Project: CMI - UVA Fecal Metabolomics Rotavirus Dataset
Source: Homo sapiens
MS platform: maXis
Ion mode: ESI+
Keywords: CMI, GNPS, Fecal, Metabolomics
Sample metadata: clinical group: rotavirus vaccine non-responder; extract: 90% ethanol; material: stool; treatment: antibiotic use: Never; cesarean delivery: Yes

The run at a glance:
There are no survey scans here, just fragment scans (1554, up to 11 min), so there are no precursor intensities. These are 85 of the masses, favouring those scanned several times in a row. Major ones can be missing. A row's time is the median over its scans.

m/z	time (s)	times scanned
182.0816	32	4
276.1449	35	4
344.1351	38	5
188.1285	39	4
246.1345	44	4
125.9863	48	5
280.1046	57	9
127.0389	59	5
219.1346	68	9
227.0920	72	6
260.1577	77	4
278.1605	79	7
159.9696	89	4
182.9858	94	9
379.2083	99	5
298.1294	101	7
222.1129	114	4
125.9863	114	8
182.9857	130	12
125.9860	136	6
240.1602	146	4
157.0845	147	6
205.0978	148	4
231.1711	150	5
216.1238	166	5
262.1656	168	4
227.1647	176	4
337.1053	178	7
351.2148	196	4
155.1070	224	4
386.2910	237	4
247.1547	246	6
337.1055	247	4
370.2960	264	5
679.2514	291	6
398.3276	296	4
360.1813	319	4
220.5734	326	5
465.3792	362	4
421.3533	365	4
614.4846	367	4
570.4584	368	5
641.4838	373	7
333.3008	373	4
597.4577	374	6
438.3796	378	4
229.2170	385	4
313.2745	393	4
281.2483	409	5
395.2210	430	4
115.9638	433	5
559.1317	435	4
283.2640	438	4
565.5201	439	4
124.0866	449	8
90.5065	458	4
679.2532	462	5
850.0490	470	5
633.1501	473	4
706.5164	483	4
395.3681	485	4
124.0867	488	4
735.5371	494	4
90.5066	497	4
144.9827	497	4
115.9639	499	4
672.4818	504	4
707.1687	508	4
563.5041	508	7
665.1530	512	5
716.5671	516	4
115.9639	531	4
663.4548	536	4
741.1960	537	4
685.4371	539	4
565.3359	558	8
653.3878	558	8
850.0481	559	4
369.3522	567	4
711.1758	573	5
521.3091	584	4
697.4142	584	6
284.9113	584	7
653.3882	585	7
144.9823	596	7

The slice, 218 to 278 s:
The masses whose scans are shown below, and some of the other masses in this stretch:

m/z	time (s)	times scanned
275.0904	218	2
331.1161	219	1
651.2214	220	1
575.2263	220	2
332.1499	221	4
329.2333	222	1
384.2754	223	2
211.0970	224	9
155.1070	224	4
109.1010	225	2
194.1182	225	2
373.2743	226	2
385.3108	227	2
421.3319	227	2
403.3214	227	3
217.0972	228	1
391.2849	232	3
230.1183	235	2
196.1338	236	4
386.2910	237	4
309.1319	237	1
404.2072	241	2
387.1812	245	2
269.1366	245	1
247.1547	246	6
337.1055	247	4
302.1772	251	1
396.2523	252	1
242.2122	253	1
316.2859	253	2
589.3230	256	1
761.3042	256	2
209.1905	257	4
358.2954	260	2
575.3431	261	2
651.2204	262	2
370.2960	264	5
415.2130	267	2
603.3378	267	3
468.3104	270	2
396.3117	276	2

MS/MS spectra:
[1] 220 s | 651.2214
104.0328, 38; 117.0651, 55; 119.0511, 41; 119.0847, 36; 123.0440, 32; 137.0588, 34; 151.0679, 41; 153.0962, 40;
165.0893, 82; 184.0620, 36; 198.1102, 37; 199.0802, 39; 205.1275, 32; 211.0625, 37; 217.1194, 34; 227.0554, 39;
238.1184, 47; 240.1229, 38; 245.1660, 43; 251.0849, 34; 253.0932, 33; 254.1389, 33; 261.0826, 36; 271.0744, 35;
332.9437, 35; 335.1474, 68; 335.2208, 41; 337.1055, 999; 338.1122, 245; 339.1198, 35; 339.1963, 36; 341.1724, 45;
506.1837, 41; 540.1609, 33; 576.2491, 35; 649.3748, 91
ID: Best ion formula, uncertain: C36H36NaO10+. Estimated probability 0.60.
Annotated peaks:
  165.0893 C8H14NaO2+
  335.1474 C16H24NaO6+
  337.1055 C18H18NaO5+
  338.1122 C18H19NaO5+•
  341.1724 C19H26NaO4+

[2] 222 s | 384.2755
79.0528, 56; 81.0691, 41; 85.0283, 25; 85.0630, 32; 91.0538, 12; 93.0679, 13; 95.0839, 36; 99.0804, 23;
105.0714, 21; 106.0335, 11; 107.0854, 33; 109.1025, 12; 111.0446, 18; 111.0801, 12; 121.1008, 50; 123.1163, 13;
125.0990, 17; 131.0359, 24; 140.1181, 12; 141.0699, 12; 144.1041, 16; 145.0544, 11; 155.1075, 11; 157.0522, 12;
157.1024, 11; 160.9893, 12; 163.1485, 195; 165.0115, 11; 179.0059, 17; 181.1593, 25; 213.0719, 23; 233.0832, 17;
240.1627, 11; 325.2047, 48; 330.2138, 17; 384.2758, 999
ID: Best ion formula, uncertain: C21H38NO5+. Estimated probability 0.82.
Annotated peaks:
  81.0691 C6H9+
  85.0283 C4H5O2+
  91.0538 C7H7+
  99.0804 C6H11O+
  107.0854 C8H11+
  111.0446 C6H7O2+
  111.0801 C7H11O+
  121.1008 C9H13+
  123.1163 C9H15+
  131.0359 C8H5NO+•
  141.0699 C11H9+
  155.1075 C9H15O2+
  163.1485 C12H19+
  181.1593 C12H21O+
  384.2758 precursor

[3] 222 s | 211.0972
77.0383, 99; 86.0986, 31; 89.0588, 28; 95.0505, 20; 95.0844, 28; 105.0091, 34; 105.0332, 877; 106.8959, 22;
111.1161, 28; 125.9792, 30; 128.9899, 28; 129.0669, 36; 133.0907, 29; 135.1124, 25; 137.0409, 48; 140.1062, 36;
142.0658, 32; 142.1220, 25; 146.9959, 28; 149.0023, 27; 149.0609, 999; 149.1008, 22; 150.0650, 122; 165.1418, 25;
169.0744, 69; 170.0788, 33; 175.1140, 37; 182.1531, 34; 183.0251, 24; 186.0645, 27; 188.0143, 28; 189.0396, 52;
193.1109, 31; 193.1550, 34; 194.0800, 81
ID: Composition C11H15O4+; not identified further. A better scan would help confirm this.

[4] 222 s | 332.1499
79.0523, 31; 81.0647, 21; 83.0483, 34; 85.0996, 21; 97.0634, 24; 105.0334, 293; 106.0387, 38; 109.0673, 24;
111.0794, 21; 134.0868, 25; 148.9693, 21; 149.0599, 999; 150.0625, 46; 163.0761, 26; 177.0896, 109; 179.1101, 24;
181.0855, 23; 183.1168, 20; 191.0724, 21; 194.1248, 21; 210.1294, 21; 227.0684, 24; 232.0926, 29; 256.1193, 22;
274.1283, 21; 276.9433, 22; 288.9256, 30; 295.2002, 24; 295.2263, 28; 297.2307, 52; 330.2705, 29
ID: Composition C18H22NO5+; not identified further. A better scan would help confirm this. Estimated probability 0.95.
Annotated peaks:
  105.0334 C7H5O+
  149.0599 C9H9O2+

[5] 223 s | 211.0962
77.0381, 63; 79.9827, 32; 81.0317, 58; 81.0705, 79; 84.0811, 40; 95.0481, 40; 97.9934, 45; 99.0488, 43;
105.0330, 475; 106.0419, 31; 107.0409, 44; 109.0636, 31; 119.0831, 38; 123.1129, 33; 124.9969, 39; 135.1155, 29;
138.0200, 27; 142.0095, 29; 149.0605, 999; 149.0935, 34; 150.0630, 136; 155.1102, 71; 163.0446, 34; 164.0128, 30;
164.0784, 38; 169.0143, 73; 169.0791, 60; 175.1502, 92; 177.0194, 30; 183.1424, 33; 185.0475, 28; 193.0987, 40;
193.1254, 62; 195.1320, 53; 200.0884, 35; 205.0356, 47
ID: [M+H]+ of C11H14O4, probably 2-(2-Hydroxyethoxy)ethyl benzoate, O=C(OCCOCCO)c1ccccc1. A better scan would help confirm this. Estimated probability 0.71.
Annotated peaks:
  77.0381 C6H5+ phenyl
  81.0705 C6H9+
  105.0330 C7H5O+ benzoyl
  149.0605 C9H9O2+ (piece *CCOC(=O)c1ccccc1)
Candidates for C11H14O4 [M+H]+, with the chance of each:
  2-(2-Hydroxyethoxy)ethyl benzoate, O=C(OCCOCCO)c1ccccc1 0.71
  other 0.29

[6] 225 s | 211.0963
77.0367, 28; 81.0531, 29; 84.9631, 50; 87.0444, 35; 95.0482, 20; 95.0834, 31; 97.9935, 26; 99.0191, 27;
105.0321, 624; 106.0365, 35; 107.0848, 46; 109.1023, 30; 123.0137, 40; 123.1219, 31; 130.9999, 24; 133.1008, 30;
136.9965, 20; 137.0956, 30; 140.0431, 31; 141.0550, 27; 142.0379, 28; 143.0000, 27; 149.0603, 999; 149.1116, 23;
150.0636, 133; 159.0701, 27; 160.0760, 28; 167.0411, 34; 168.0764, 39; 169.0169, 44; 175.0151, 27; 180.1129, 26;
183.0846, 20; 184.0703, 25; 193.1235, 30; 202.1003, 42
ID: C11H15O4+; most likely C11H14O4 as [M+H]+. No structure assigned. A better scan would help confirm this. Estimated probability 0.74.
Annotated peaks:
  107.0848 C8H11+
  149.0603 C9H9O2+ loss of C2H6O2
Candidates for C11H14O4 [M+H]+, with the chance of each:
  2-(2-Hydroxyethoxy)ethyl benzoate, O=C(OCCOCCO)c1ccccc1 0.13
  other 0.87

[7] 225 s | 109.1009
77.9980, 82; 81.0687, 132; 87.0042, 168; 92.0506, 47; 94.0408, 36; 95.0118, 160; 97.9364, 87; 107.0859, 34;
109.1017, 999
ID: Best ion formula, uncertain: C8H13+. A better scan would help confirm this.

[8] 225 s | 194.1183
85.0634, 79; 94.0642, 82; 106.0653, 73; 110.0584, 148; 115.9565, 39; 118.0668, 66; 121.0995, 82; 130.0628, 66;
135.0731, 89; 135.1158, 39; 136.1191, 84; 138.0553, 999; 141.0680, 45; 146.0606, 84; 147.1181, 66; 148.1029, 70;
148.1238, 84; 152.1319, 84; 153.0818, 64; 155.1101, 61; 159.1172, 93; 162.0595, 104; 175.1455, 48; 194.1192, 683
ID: C11H16NO2+; most likely C11H15NO2 as [M+H]+. No structure assigned. Estimated probability 0.70.
Annotated peaks:
  106.0653 C7H8N+ loss of C4H8O2
  138.0553 C7H8NO2+ loss of C4H8
  146.0606 C9H8NO+
  194.1192 precursor

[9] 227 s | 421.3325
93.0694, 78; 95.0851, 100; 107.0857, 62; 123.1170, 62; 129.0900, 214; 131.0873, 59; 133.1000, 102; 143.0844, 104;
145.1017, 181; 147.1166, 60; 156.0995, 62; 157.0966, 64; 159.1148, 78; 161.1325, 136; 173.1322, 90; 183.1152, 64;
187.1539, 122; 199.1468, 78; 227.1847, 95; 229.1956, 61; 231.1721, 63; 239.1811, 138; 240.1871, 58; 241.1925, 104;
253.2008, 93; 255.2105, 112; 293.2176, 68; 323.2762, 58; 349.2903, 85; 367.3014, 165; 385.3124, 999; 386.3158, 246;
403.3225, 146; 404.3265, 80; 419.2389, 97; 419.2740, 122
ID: Composition C26H45O4+; not identified further. A better scan would help confirm this.

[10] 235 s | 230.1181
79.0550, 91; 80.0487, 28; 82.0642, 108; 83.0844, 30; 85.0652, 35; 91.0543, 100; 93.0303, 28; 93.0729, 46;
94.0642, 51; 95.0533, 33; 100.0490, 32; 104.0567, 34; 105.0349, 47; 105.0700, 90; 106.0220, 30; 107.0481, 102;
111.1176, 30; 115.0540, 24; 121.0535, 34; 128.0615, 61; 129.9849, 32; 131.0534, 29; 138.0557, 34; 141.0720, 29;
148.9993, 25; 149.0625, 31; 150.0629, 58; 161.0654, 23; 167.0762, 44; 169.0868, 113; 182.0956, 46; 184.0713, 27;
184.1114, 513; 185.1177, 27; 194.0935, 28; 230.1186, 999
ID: Composition C14H16NO2+; not identified further. Estimated probability 0.99.
Annotated peaks:
  79.0550 C6H7+
  80.0487 C5H6N+
  82.0642 C5H8N+
  85.0652 C5H9O+
  91.0543 C7H7+
  94.0642 C6H8N+
  105.0700 C8H9+
  115.0540 C9H7+
  128.0615 C10H8+•
  138.0557 C7H8NO2+ loss of C7H8
  182.0956 C13H12N+ loss of CH4O2
  184.1114 C13H14N+ loss of CH2O2
  230.1186 precursor

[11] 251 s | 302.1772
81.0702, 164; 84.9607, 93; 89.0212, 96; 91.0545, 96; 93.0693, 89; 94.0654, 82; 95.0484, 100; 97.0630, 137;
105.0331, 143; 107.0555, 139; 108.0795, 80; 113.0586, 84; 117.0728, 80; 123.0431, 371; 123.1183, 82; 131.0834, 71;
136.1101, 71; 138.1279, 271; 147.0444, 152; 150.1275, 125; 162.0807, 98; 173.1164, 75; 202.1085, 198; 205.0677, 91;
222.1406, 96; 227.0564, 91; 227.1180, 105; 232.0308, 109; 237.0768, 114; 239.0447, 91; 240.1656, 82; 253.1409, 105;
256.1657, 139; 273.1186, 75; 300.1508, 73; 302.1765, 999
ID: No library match. Formula: undetermined. Fragments with one fitting formula: 150.1275 C10H16N+, 138.1279 C9H16N+, 94.0654 C6H8N+, 91.0545 C7H7+, 81.0702 C6H9+. Often a marker: 91.0545 (benzyl or tropylium); isomers are possible.

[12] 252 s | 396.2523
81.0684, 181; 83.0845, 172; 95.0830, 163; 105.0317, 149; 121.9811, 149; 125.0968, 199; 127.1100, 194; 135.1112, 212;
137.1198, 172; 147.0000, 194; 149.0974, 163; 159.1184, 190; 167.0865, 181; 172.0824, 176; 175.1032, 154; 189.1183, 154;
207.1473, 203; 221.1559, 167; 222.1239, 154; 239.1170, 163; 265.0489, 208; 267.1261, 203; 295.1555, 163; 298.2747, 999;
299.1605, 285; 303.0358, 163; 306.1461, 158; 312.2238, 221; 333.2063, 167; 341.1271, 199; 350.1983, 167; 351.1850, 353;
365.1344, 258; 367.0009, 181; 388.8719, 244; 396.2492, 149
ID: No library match. Formula: undetermined. Neutral losses: H3PO4 to 298.2747. Fragments with one fitting formula: 125.0968 C8H13O+.

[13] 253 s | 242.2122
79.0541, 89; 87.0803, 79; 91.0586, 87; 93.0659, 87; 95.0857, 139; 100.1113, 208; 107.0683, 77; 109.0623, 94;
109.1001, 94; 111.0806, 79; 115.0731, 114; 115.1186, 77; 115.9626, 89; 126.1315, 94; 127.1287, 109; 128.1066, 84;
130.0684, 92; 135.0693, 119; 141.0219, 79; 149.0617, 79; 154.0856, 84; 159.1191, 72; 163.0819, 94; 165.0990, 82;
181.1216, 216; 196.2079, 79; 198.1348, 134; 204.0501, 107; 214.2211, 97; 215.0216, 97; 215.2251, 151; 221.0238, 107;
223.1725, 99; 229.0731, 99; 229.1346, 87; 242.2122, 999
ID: Best ion formula, uncertain: C14H28NO2+.

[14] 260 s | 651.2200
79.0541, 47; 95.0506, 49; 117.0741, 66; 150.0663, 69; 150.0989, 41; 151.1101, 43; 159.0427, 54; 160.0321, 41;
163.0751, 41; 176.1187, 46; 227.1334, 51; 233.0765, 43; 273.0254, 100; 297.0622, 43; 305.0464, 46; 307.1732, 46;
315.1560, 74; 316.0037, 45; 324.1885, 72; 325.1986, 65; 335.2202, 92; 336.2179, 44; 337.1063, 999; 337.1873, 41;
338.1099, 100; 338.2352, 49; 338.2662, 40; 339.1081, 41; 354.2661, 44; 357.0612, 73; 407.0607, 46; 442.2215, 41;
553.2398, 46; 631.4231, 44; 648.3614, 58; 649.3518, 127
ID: Best ion formula, uncertain: C36H36NaO10+. A better scan would help confirm this. Estimated probability 0.81.
Annotated peaks:
  79.0541 C6H7+
  151.1101 C8H16NaO+
  159.0427 C8H8NaO2+
  163.0751 C10H11O2+
  315.1560 C17H24NaO4+
  337.1063 C20H17O5+
  339.1081 C16H19O8+
  357.0612 C18H13O8+

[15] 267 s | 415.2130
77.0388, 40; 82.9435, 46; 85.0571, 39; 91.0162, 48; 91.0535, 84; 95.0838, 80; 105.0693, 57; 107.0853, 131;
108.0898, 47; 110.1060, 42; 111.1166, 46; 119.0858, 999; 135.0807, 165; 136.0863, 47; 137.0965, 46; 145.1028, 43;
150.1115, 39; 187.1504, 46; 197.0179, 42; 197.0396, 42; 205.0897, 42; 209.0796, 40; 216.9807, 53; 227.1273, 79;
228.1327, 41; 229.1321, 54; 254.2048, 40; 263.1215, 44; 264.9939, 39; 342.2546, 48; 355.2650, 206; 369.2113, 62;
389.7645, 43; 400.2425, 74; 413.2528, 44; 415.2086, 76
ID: Composition C24H31O6+; not identified further. Estimated probability 0.95.
Annotated peaks:
  77.0388 C6H5+
  91.0535 C7H7+
  105.0693 C8H9+
  107.0853 C8H11+
  111.1166 C8H15+
  119.0858 C9H11+
  135.0807 C9H11O+
  137.0965 C9H13O+
  227.1273 C12H19O4+
  415.2086 precursor

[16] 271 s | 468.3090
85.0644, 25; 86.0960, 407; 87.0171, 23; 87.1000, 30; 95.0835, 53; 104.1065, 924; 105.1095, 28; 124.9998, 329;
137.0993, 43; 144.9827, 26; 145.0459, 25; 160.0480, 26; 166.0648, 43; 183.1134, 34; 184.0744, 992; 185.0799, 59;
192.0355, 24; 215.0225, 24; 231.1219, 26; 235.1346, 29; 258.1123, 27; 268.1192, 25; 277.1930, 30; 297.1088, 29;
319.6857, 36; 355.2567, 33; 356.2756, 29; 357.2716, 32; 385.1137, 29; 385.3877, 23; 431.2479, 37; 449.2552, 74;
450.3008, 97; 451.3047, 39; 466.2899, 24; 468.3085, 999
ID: lysophosphatidylcholine; LPC 14:0; C22H46NO7P; [M+H]+.
Annotated peaks:
  86.0960 C5H12N+
  104.1065 C5H14NO+
  124.9998 C2H6O4P+
  166.0648 C12H8N+
  184.0744 C5H15NO4P+
  468.3085 precursor

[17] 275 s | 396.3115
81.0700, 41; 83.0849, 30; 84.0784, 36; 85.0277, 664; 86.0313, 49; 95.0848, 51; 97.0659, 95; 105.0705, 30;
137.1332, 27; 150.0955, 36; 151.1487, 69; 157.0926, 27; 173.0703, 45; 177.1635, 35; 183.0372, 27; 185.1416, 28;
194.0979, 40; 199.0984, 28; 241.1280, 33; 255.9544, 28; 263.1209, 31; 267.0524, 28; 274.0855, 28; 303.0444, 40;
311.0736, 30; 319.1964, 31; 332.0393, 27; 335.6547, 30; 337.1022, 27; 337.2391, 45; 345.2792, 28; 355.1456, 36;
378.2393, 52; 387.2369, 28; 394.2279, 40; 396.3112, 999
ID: Composition C23H42NO4+; not identified further. Estimated probability 0.92. Class: Fatty Acyls.
Annotated peaks:
  81.0700 C6H9+
  83.0849 C6H11+
  85.0277 C4H5O2+
  95.0848 C7H11+
  105.0705 C8H9+
  137.1332 C10H17+
  151.1487 C11H19+
  177.1635 C13H21+
  396.3112 precursor

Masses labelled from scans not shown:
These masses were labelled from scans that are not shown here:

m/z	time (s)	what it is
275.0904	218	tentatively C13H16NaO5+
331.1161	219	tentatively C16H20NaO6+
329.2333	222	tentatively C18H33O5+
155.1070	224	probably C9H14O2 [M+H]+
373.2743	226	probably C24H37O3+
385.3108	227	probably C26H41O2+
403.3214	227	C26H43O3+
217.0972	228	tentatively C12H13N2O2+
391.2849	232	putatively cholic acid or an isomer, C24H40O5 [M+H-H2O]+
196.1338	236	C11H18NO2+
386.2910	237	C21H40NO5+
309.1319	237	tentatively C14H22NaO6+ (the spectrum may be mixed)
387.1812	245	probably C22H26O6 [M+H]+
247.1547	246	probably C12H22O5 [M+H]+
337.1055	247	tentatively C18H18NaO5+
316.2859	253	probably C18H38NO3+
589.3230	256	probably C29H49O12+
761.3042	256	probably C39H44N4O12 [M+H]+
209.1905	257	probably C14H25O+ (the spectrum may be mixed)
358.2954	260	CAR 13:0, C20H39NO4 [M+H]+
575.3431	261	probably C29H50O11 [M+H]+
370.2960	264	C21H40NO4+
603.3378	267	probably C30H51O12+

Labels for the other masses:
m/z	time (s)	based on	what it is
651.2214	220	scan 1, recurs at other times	tentatively C36H36NaO10+ (perhaps background, or a peak's tail)
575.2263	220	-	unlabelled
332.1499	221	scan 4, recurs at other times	probably C18H22NO5+ (perhaps background, or a peak's tail)
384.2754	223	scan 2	tentatively C21H38NO5+
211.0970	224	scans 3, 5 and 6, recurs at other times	likely 2-(2-Hydroxyethoxy)ethyl benzoate, C11H14O4 [M+H]+, usually a lab contaminant (perhaps background, or a peak's tail)
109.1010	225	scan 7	tentatively C8H13+
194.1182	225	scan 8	probably C11H15NO2 [M+H]+
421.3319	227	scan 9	probably C26H45O4+
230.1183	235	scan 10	C14H16NO2+
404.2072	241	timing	probably [M+NH4]+ of the molecule that gives 387.1812 (C22H26O6)
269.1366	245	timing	probably [M+Na]+ of the molecule that gives 247.1547 (C12H22O5)
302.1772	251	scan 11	unlabelled
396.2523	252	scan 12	unlabelled
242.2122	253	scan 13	tentatively C14H28NO2+
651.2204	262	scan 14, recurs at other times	tentatively C36H36NaO10+ (perhaps background, or a peak's tail)
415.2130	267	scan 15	C24H31O6+
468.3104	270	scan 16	LPC 14:0, C22H46NO7P [M+H]+
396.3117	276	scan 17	C23H42NO4+

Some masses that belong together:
- At 245 s, 2 masses probably come from one molecule, C22H26O6: 387.1812 [M+H]+ and 404.2072 [M+NH4]+.
- At 246 s, 2 masses probably come from one molecule, C12H22O5: 247.1547 [M+H]+ and 269.1366 [M+Na]+.